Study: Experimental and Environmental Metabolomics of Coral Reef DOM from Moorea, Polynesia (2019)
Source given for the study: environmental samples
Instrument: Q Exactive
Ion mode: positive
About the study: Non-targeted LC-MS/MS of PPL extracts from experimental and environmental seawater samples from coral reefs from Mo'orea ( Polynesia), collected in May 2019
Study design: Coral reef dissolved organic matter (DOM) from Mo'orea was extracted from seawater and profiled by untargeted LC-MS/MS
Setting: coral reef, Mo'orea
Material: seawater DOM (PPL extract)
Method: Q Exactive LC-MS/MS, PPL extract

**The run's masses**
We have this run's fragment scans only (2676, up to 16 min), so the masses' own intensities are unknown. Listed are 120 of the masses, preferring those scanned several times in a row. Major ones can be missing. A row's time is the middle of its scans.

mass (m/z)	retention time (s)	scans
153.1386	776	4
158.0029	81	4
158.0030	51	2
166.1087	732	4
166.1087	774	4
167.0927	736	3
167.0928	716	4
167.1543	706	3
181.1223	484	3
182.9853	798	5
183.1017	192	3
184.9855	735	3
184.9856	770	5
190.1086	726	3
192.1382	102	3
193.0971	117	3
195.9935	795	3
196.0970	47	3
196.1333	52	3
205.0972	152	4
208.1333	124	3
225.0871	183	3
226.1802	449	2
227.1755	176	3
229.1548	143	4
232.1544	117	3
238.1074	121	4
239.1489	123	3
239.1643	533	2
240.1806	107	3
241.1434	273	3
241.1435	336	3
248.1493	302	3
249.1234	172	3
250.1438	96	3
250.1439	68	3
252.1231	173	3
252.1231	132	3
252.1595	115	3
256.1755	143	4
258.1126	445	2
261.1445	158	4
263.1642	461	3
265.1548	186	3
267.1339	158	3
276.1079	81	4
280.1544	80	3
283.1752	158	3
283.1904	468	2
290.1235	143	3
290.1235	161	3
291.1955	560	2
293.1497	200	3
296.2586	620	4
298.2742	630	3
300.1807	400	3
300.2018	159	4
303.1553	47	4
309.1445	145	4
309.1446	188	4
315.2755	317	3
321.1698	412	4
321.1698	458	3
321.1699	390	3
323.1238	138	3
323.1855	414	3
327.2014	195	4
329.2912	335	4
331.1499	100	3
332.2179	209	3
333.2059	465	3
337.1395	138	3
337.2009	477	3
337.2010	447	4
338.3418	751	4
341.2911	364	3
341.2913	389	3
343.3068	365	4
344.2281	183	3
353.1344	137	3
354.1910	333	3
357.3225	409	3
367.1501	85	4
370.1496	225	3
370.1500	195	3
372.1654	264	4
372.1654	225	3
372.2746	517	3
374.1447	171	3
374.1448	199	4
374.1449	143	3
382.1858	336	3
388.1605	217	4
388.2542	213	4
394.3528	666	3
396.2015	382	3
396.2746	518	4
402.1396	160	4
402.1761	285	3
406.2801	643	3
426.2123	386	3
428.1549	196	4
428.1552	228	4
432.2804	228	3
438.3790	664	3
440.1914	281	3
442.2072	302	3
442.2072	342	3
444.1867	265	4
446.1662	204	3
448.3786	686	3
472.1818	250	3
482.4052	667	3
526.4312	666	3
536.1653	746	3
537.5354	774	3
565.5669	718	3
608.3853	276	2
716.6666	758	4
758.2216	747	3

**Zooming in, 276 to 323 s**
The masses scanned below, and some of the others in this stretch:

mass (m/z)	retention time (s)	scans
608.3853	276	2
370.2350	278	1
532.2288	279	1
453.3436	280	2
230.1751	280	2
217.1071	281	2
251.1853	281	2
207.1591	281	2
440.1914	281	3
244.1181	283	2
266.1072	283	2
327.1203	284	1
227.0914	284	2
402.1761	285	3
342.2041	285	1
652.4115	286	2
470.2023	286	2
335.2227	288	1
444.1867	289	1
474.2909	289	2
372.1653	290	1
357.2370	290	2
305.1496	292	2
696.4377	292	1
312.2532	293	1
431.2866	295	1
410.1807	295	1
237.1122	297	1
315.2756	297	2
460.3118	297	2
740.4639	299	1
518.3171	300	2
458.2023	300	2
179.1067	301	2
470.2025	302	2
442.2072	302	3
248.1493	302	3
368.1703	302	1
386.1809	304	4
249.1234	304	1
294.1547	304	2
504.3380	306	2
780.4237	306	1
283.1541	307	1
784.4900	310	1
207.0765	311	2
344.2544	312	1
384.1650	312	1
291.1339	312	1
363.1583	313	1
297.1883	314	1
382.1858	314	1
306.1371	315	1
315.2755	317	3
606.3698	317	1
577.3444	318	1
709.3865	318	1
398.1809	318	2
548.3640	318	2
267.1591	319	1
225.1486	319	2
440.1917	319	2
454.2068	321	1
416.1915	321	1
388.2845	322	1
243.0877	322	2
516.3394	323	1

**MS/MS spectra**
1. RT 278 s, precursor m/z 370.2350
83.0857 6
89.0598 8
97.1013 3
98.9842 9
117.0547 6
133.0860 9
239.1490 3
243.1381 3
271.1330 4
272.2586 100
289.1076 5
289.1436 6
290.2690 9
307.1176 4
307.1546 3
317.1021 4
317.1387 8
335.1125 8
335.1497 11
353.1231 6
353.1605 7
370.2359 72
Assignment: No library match. Formula: undetermined. Precursor loses H3PO4 to 272.2586. By mass alone: 133.0860 C6H13O3+, 117.0547 C5H9O3+, 89.0598 C4H9O2+, 83.0857 C6H11+.

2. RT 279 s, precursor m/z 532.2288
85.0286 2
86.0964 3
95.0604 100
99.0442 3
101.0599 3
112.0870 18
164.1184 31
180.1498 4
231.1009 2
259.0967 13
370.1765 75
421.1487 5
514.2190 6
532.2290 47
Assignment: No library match. Tentative formulas, best first: C26H34N3O9+ 0.65. Top candidate: [M+H]+ of C26H33N3O9. Under C26H34N3O9+: fragments: 514.2190 C26H32N3O8+, 421.1487 C21H25O9+, 370.1765 C20H24N3O4+, 259.0967 C15H15O4+, 180.1498 C10H18N3+, 164.1184 C9H14N3+, 112.0870 C5H10N3+, 95.0604 C5H7N2+. Precursor loses C6H10O5 to 370.1765.

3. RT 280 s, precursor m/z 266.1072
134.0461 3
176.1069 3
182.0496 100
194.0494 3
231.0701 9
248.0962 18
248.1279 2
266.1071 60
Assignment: Likely CSc1nc(NCC=C(C)CO)c2[nH]cnc2n1 (C11H15N5OS, [M+H]+). Estimated probability 0.80. Likely class: Imidazopyrimidines.
Fragment ions:
  182.0496: C6H8N5S+ (piece *Nc1nc(SC)nc2nc[nH]c12)
  231.0701: C11H11N4S+ loss of H2O + NH3
  248.0962: C11H14N5S+ loss of H2O
  266.1071: precursor
Ranked candidates for C11H15N5OS [M+H]+:
  CSc1nc(NCC=C(C)CO)c2[nH]cnc2n1, p=80%
  something else, p=20%

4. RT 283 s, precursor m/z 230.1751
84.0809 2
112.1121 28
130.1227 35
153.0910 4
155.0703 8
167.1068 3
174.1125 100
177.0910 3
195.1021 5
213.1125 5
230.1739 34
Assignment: Likely Icaridin, CCC(C)OC(=O)N1CCCCC1CCO (C12H23NO3, [M+H]+). Estimated probability 0.81. Likely class: Piperidines.
Fragment ions:
  112.1121: C7H14N+
  130.1227: C7H16NO+ (piece *N1CCCCC1CCO)
  174.1125: C8H16NO3+ (piece *OC(=O)N1CCCCC1CCO)
  230.1739: precursor
Ranked candidates for C12H23NO3 [M+H]+:
  Icaridin, CCC(C)OC(=O)N1CCCCC1CCO, p=81%
  something else, p=19%

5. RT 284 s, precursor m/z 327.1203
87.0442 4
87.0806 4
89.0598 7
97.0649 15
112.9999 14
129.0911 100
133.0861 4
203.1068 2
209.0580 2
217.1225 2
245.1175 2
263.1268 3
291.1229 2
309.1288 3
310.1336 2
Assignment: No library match. Tentative formulas, best first: C17H20NaO5+ 0.12. By mass alone: 129.0911 C7H13O2+, 97.0649 C6H9O+, 89.0598 C4H9O2+.

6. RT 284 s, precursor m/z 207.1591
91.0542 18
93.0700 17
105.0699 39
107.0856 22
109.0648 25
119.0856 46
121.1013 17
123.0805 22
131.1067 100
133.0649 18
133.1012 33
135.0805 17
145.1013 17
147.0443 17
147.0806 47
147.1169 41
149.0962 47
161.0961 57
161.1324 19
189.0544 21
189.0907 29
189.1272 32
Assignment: C10H23O4+; most likely C10H22O4 as [M+H]+. No structure assigned.

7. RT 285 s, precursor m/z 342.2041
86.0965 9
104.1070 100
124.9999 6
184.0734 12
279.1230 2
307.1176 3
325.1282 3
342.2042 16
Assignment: C14H33NO6P+; most likely C14H32NO6P as [M+H]+. No structure assigned. Estimated probability 0.81. Likely class: Glycerophospholipids.
Fragment ions:
  86.0965: C5H12N+
  104.1070: C5H14NO+
  124.9999: C2H6O4P+
  184.0734: C5H15NO4P+
  342.2042: precursor
Ranked candidates:
  CCCCCCOCC(O)COP(=O)([O-])OCC[N+](C)(C)C as [M+H]+ (in silico), p=14%
  CCCOCC(COP(=O)(O)OCC[N+](C)(C)C)OCCC as [M+H]+, p=5%
  CCCCCCOC(CO)COP(=O)([O-])OCC[N+](C)(C)C as [M+H]+ (in silico), p=3%
  something else, p=78%

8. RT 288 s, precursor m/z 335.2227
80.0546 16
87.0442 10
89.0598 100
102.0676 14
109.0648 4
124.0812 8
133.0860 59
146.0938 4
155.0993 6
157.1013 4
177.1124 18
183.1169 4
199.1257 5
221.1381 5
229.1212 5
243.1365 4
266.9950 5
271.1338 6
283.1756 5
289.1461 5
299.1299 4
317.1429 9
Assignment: C20H31O4+; most likely C20H30O4 as [M+H]+. No structure assigned. Estimated probability 0.79.
Fragment ions:
  87.0442: C4H7O2+
Ranked candidates for C20H30O4 [M+H]+:
  Prostaglandin J2, CCCCCC(O)C=CC1C(=O)C=CC1CC=CCCCC(=O)O, p=10%
  something else, p=90%

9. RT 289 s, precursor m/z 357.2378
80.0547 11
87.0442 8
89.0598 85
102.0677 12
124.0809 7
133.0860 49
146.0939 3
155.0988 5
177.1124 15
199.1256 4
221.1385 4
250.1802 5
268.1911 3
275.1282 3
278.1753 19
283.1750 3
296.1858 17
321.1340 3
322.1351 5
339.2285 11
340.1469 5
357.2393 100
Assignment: Best ion formula, uncertain: C18H33N2O5+. A better scan would help confirm this. Estimated probability 0.69.
Fragment ions:
  87.0442: C4H7O2+
  250.1802: C15H24NO2+
  278.1753: C16H24NO3+
  296.1858: C16H26NO4+ loss of C2H7NO
  339.2285: C18H31N2O4+ loss of H2O
  357.2393: precursor

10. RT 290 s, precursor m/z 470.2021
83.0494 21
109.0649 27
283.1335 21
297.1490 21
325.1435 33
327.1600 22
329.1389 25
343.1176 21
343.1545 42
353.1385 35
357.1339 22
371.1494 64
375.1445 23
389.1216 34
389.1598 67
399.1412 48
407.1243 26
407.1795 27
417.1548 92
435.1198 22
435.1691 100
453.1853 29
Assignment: Ion formula C22H32NO10+; adduct and structure open. Estimated probability 0.99.
Fragment ions:
  83.0494: C5H7O+
  109.0649: C7H9O+
  297.1490: C19H21O3+
  325.1435: C20H21O4+
  327.1600: C20H23O4+
  329.1389: C19H21O5+
  343.1176: C19H19O6+
  343.1545: C20H23O5+
  353.1385: C21H21O5+
  357.1339: C20H21O6+
  371.1494: C21H23O6+
  375.1445: C20H23O7+
  389.1598: C21H25O7+
  407.1795: C17H29NO10+•
  417.1548: C22H25O8+ loss of 2 H2O + NH3

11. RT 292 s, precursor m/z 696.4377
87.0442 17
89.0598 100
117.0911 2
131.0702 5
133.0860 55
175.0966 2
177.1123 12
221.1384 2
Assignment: Likely HO-PEG15-OH, OCCOCCOCCOCCOCCOCCOCCOCCOCCOCCOCCOCCOCCOCCOCCO (C30H62O16, [M+NH4]+). Estimated probability 0.89. Likely class: Organooxygen compounds.
Fragment ions:
  87.0442: C4H7O2+
  89.0598: C4H9O2+ (piece *CCOCCO)
  131.0702: C6H11O3+
  133.0860: C6H13O3+ (piece *CCOCCOCCO)
  177.1123: C8H17O4+ (piece *CCOCCOCCOCCO)
Ranked candidates for C30H62O16 [M+NH4]+:
  HO-PEG15-OH, OCCOCCOCCOCCOCCOCCOCCOCCOCCOCCOCCOCCOCCOCCOCCO, p=89%
  something else, p=11%

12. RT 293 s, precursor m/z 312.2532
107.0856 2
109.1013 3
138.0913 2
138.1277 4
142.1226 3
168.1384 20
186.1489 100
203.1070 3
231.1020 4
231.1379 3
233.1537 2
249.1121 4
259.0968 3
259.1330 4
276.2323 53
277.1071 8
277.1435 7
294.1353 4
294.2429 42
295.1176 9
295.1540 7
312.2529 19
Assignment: C18H34NO3+; most likely C18H33NO3 as [M+H]+. No structure assigned. Estimated probability 0.77.
Fragment ions:
  138.1277: C9H16N+
  168.1384: C10H18NO+
  186.1489: C10H20NO2+
  276.2323: C18H30NO+ loss of 2 H2O
  294.2429: C18H32NO2+ loss of H2O
  312.2529: precursor

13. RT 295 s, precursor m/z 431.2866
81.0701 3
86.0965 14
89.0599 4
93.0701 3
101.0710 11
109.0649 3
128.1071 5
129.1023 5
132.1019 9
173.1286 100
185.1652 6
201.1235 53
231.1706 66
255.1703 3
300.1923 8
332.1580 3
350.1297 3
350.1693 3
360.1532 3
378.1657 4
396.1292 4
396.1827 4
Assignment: C20H39N4O6+; most likely C20H38N4O6 as [M+H]+. No structure assigned. Estimated probability 0.96.
Fragment ions:
  86.0965: C5H12N+
  89.0599: C4H9O2+
  101.0710: C4H9N2O+
  128.1071: C7H14NO+
  129.1023: C6H13N2O+
  132.1019: C6H14NO2+
  173.1286: C8H17N2O2+
  185.1652: C10H21N2O+
  201.1235: C9H17N2O3+
  231.1706: C11H23N2O3+
  300.1923: C14H26N3O4+
Ranked candidates for C20H38N4O6 [M+H]+:
  CC(C)CC(NC(=O)C(NC(=O)C(NC(=O)C(N)C(C)O)C(C)C)C(C)C)C(=O)O (in silico), p=8%
  CCC(C)C(NC(=O)C(NC(=O)C(NC(=O)C(N)C(C)O)C(C)C)C(C)C)C(=O)O (in silico), p=6%
  something else, p=86%

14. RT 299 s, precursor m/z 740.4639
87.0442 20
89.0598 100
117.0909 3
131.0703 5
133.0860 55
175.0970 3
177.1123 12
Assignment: Likely HO-PEG16-OH, OCCOCCOCCOCCOCCOCCOCCOCCOCCOCCOCCOCCOCCOCCOCCOCCO (C32H66O17, [M+NH4]+). Estimated probability 0.84. Likely class: Organooxygen compounds.
Fragment ions:
  87.0442: C4H7O2+
  89.0598: C4H9O2+ (piece *CCOCCO)
  131.0703: C6H11O3+
  133.0860: C6H13O3+ (piece *CCOCCOCCO)
  177.1123: C8H17O4+ (piece *CCOCCOCCOCCO)
Ranked candidates for C32H66O17 [M+NH4]+:
  HO-PEG16-OH, OCCOCCOCCOCCOCCOCCOCCOCCOCCOCCOCCOCCOCCOCCOCCOCCO, p=84%
  something else, p=16%

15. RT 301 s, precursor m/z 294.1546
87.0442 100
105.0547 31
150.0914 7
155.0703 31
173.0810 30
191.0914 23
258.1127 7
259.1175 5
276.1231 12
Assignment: [M+NH4]+ of C12H20O7; best candidate, uncertain: 3R-[3R-(3R-Hydroxybutyryloxy)-butyryloxy)buteric acid, CC(O)CC(=O)OC(C)CC(=O)OC(C)CC(=O)O. Estimated probability 0.70. Likely class: Carboxylic acids and derivatives.
Fragment ions:
  87.0442: C4H7O2+
  105.0547: C4H9O3+
  150.0914: C9H12NO+
  155.0703: C8H11O3+
  173.0810: C8H13O4+
  191.0914: C8H15O5+
  259.1175: C12H19O6+ loss of H2O + NH3
Ranked candidates for C12H20O7 [M+NH4]+:
  3R-[3R-(3R-Hydroxybutyryloxy)-butyryloxy)buteric acid, CC(O)CC(=O)OC(C)CC(=O)OC(C)CC(=O)O, p=70%
  something else, p=30%

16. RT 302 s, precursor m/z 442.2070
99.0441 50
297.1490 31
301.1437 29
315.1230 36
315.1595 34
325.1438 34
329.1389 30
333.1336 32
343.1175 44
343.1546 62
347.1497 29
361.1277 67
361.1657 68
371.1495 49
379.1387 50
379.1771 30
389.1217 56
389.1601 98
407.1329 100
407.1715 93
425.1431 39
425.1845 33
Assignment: C21H32NO9+; most likely C21H28O9 as [M+NH4]+. No structure assigned. Estimated probability 0.89.
Fragment ions:
  99.0441: C5H7O2+
  297.1490: C19H21O3+
  301.1437: C18H21O4+
  315.1230: C18H19O5+
  315.1595: C19H23O4+
  325.1438: C20H21O4+
  329.1389: C19H21O5+
  333.1336: C18H21O6+
  343.1175: C19H19O6+
  343.1546: C20H23O5+
  347.1497: C19H23O6+
  361.1277: C19H21O7+
  361.1657: C20H25O6+
  371.1495: C21H23O6+
  379.1387: C19H23O8+
  389.1601: C21H25O7+ loss of 2 H2O + NH3
  407.1715: C21H27O8+ loss of H2O + NH3

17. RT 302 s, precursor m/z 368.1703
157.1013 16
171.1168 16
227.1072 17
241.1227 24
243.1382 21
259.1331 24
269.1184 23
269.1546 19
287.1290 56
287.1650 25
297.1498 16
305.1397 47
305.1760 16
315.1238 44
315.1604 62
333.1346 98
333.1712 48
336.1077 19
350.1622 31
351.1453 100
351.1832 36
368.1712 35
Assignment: C18H26NO7+; most likely C18H22O7 as [M+NH4]+. No structure assigned.

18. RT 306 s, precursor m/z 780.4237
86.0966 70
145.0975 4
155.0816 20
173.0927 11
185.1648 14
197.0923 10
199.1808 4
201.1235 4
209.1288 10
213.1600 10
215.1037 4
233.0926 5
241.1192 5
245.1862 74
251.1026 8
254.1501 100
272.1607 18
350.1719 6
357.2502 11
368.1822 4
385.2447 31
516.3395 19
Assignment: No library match. Formula: undetermined. By mass alone: 173.0927 C7H13N2O3+, 155.0816 C7H11N2O2+, 86.0966 C5H12N+. Possible markers: 86.0966 (leucine or isoleucine immonium).

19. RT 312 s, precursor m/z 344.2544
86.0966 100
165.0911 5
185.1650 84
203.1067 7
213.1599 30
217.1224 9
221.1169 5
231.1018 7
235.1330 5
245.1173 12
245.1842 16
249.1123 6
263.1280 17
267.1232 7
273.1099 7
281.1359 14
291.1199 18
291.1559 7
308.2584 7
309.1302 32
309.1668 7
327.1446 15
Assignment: Best ion formula, uncertain: C17H34N3O4+. Estimated probability 0.58.
Fragment ions:
  86.0966: C5H12N+
  165.0911: C10H13O2+
  185.1650: C10H21N2O+
  213.1599: C11H21N2O2+
Ranked candidates for C17H33N3O4 [M+H]+:
  Val-Ile-Ile, CCC(C)C(NC(=O)C(NC(=O)C(N)C(C)C)C(C)CC)C(=O)O, p=19%
  Val-Ile-Leu, CCC(C)C(NC(=O)C(N)C(C)C)C(=O)NC(CC(C)C)C(=O)O, p=5%
  Ile-Val-Leu, CCC(C)C(N)C(=O)NC(C(=O)NC(CC(C)C)C(=O)O)C(C)C, p=5%
  Ile-Val-Ile, CCC(C)C(N)C(=O)NC(C(=O)NC(C(=O)O)C(C)CC)C(C)C, p=4%
  Leu-Val-Ile, CCC(C)C(NC(=O)C(NC(=O)C(N)CC(C)C)C(C)C)C(=O)O, p=4%
  something else, p=63%

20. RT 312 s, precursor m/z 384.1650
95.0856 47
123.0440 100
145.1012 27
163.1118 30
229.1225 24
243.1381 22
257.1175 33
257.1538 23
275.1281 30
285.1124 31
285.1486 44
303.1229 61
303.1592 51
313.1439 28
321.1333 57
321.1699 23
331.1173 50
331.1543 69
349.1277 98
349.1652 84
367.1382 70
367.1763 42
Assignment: C18H26NO8+; most likely C18H22O8 as [M+NH4]+. No structure assigned. Estimated probability 0.98.
Fragment ions:
  95.0856: C7H11+
  123.0440: C7H7O2+
  145.1012: C11H13+
  163.1118: C11H15O+
  229.1225: C15H17O2+
  243.1381: C16H19O2+
  257.1175: C16H17O3+
  257.1538: C17H21O2+
  275.1281: C16H19O4+
  285.1124: C17H17O4+
  303.1229: C17H19O5+
  321.1333: C17H21O6+ loss of CH5NO2
  331.1173: C18H19O6+ loss of 2 H2O + NH3
  349.1277: C18H21O7+ loss of H2O + NH3
  367.1382: C18H23O8+ loss of NH3

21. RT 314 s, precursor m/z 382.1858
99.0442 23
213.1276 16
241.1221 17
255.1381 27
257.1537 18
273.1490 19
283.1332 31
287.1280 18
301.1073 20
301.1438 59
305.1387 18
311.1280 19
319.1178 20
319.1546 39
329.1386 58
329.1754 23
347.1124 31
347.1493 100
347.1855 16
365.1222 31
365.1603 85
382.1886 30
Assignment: Ion formula C19H28NO7+; adduct and structure open. Estimated probability 1.00.
Fragment ions:
  99.0442: C5H7O2+
  213.1276: C15H17O+
  241.1221: C16H17O2+
  255.1381: C17H19O2+
  257.1537: C17H21O2+
  273.1490: C17H21O3+
  283.1332: C18H19O3+
  287.1280: C17H19O4+
  301.1073: C17H17O5+
  301.1438: C18H21O4+
  305.1387: C17H21O5+ loss of C2H7NO2
  311.1280: C19H19O4+
  319.1178: C17H19O6+
  319.1546: C18H23O5+ loss of CH5NO2
  329.1386: C19H21O5+ loss of 2 H2O + NH3
  347.1493: C19H23O6+ loss of H2O + NH3
  365.1603: C19H25O7+ loss of NH3
  382.1886: precursor

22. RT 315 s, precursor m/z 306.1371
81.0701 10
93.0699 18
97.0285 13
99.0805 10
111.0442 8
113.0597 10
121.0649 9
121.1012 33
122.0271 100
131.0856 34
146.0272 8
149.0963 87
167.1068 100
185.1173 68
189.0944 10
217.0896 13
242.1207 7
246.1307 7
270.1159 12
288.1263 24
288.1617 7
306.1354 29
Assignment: C13H24NO5S+; most likely C13H23NO5S as [M+H]+. No structure assigned. Estimated probability 0.88. Likely class: Carboxylic acids and derivatives.
Fragment ions:
  81.0701: C6H9+
  93.0699: C7H9+
  97.0285: C5H5O2+
  99.0805: C6H11O+
  111.0442: C6H7O2+
  113.0597: C6H9O2+
  121.0649: C8H9O+
  121.1012: C9H13+
  122.0271: C3H8NO2S+
  131.0856: C10H11+
  146.0272: C5H8NO2S+
  149.0963: C10H13O+
  167.1068: C10H15O2+
  185.1173: C10H17O3+
  189.0944: C9H17O2S+
  217.0896: C10H17O3S+ loss of C3H7NO2
  242.1207: C12H20NO2S+ loss of CH2O2 + H2O
  270.1159: C13H20NO3S+ loss of 2 H2O
  288.1263: C13H22NO4S+ loss of H2O
  306.1354: precursor

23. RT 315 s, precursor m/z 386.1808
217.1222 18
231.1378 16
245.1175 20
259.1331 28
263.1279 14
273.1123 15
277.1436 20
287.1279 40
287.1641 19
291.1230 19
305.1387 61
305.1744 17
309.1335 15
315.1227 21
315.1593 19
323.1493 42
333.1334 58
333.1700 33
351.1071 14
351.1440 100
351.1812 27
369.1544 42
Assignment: C18H28NO8+; most likely C18H24O8 as [M+NH4]+. No structure assigned. Estimated probability 0.99.
Fragment ions:
  217.1222: C14H17O2+
  231.1378: C15H19O2+
  245.1175: C15H17O3+
  259.1331: C16H19O3+
  263.1279: C15H19O4+
  273.1123: C16H17O4+
  277.1436: C16H21O4+
  287.1279: C17H19O4+
  291.1230: C16H19O5+
  305.1387: C17H21O5+
  309.1335: C16H21O6+ loss of C2H7NO2
  315.1227: C18H19O5+
  323.1493: C17H23O6+ loss of CH5NO2
  333.1334: C18H21O6+ loss of 2 H2O + NH3
  351.1440: C18H23O7+ loss of H2O + NH3
  369.1544: C18H25O8+ loss of NH3

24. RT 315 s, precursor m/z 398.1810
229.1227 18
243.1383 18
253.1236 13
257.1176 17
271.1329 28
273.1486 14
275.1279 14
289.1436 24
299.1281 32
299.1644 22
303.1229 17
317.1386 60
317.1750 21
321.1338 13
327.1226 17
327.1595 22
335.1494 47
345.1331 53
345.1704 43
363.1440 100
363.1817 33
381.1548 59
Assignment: C19H28NO8+; most likely C19H24O8 as [M+NH4]+. No structure assigned. Estimated probability 0.99.
Fragment ions:
  229.1227: C15H17O2+
  243.1383: C16H19O2+
  257.1176: C16H17O3+
  271.1329: C17H19O3+
  273.1486: C17H21O3+
  275.1279: C16H19O4+
  289.1436: C17H21O4+
  299.1281: C18H19O4+
  303.1229: C17H19O5+
  317.1386: C18H21O5+
  321.1338: C17H21O6+ loss of C2H7NO2
  327.1226: C19H19O5+
  335.1494: C18H23O6+ loss of CH5NO2
  345.1331: C19H21O6+ loss of 2 H2O + NH3
  363.1440: C19H23O7+ loss of H2O + NH3
  381.1548: C19H25O8+ loss of NH3

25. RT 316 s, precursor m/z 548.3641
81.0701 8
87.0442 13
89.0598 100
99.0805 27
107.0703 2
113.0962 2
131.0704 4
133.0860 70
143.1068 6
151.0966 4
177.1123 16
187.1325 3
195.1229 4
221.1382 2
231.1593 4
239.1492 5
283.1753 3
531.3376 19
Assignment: C24H54NO12+; most likely C24H50O12 as [M+NH4]+. No structure assigned. Estimated probability 0.99. Likely class: Organooxygen compounds.
Fragment ions:
  81.0701: C6H9+
  87.0442: C4H7O2+
  89.0598: C4H9O2+
  99.0805: C6H11O+
  131.0704: C6H11O3+
  133.0860: C6H13O3+
  143.1068: C8H15O2+
  177.1123: C8H17O4+
  195.1229: C8H19O5+
  239.1492: C10H23O6+
  531.3376: C24H51O12+ loss of NH3

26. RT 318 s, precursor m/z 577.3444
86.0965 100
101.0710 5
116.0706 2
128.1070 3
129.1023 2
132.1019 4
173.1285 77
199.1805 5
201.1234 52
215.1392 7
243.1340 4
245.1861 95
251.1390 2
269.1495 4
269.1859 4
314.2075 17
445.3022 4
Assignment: C26H49N4O10+; most likely C26H48N4O10 as [M+H]+. No structure assigned. Estimated probability 0.94.
Fragment ions:
  86.0965: C5H12N+
  101.0710: C4H9N2O+
  173.1285: C8H17N2O2+
  199.1805: C11H23N2O+
  201.1234: C9H17N2O3+
  215.1392: C10H19N2O3+
  243.1340: C11H19N2O4+
  245.1861: C12H25N2O3+
  314.2075: C15H28N3O4+
  445.3022: C21H41N4O6+

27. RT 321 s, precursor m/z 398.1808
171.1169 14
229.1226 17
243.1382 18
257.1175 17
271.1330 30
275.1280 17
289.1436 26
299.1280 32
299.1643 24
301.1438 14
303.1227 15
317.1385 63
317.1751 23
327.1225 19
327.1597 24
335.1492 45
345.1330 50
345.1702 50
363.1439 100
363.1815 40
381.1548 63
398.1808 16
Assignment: C19H28NO8+; most likely C19H24O8 as [M+NH4]+. No structure assigned. Estimated probability 0.98.
Fragment ions:
  171.1169: C13H15+
  229.1226: C15H17O2+
  243.1382: C16H19O2+
  257.1175: C16H17O3+
  271.1330: C17H19O3+
  275.1280: C16H19O4+
  289.1436: C17H21O4+
  299.1280: C18H19O4+
  301.1438: C18H21O4+
  303.1227: C17H19O5+
  317.1385: C18H21O5+
  327.1225: C19H19O5+
  335.1492: C18H23O6+ loss of CH5NO2
  345.1330: C19H21O6+ loss of 2 H2O + NH3
  363.1439: C19H23O7+ loss of H2O + NH3
  381.1548: C19H25O8+ loss of NH3
  398.1808: precursor

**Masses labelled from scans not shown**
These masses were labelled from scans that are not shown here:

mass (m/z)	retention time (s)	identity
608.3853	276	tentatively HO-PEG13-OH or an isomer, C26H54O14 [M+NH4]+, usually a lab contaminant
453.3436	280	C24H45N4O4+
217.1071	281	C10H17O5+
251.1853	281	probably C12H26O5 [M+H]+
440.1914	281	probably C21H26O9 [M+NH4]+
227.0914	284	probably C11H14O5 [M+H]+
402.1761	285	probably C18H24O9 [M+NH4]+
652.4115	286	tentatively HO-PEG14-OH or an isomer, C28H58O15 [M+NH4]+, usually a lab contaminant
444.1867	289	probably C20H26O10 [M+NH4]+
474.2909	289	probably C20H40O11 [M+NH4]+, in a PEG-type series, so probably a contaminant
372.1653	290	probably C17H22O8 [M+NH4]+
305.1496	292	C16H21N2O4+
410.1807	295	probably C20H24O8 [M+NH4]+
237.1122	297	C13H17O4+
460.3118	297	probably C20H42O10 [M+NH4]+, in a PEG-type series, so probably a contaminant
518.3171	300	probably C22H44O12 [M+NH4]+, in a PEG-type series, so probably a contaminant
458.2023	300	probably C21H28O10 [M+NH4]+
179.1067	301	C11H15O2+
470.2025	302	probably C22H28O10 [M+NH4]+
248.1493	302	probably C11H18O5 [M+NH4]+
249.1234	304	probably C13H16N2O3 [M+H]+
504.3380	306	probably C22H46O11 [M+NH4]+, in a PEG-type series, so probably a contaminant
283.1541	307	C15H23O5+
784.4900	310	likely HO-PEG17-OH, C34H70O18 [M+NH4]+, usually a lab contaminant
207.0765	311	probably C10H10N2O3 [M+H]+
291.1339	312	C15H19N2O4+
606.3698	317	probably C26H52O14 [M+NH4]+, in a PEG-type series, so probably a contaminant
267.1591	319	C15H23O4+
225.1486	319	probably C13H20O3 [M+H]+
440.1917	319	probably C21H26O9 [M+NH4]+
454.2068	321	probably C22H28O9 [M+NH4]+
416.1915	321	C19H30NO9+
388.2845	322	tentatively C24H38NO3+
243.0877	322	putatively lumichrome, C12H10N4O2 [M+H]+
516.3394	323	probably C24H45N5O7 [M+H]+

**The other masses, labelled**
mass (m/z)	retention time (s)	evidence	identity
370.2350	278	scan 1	unknown
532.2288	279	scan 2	unknown
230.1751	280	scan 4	likely Icaridin, C12H23NO3 [M+H]+
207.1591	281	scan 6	probably C10H22O4 [M+H]+
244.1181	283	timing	probably [M+NH4]+ of the molecule that gives 227.0914 (C11H14O5)
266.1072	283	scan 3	likely CSc1nc(NCC=C(C)CO)c2[nH]cnc2n1, C11H15N5OS [M+H]+
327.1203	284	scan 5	unknown
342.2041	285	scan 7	probably C14H32NO6P [M+H]+
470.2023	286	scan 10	C22H32NO10+
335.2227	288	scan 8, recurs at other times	probably C20H30O4 [M+H]+ (perhaps background, or a peak's tail)
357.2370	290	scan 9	tentatively C18H33N2O5+
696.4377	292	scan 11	likely HO-PEG15-OH, C30H62O16 [M+NH4]+, usually a lab contaminant
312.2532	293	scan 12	probably C18H33NO3 [M+H]+
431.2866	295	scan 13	probably C20H38N4O6 [M+H]+
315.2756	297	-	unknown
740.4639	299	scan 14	likely HO-PEG16-OH, C32H66O17 [M+NH4]+, usually a lab contaminant
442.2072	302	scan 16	probably C21H28O9 [M+NH4]+
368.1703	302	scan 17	probably C18H22O7 [M+NH4]+
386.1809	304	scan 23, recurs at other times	probably C18H24O8 [M+NH4]+ (perhaps background, or a peak's tail)
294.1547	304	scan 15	tentatively 3R-[3R-(3R-Hydroxybutyryloxy)-butyryloxy)buteric acid, C12H20O7 [M+NH4]+
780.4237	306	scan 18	unknown
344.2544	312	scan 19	tentatively C17H34N3O4+
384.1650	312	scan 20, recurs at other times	probably C18H22O8 [M+NH4]+ (perhaps background, or a peak's tail)
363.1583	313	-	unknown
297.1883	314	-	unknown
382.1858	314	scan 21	C19H28NO7+
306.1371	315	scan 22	probably C13H23NO5S [M+H]+
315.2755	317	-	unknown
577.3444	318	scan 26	probably C26H48N4O10 [M+H]+
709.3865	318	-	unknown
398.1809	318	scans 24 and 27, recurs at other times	probably C19H24O8 [M+NH4]+ (perhaps background, or a peak's tail)
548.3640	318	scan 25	probably C24H50O12 [M+NH4]+, in a PEG-type series, so probably a contaminant

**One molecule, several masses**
- At 284 s, 2 masses probably come from one molecule, C11H14O5: 227.0914 [M+H]+ and 244.1181 [M+NH4]+.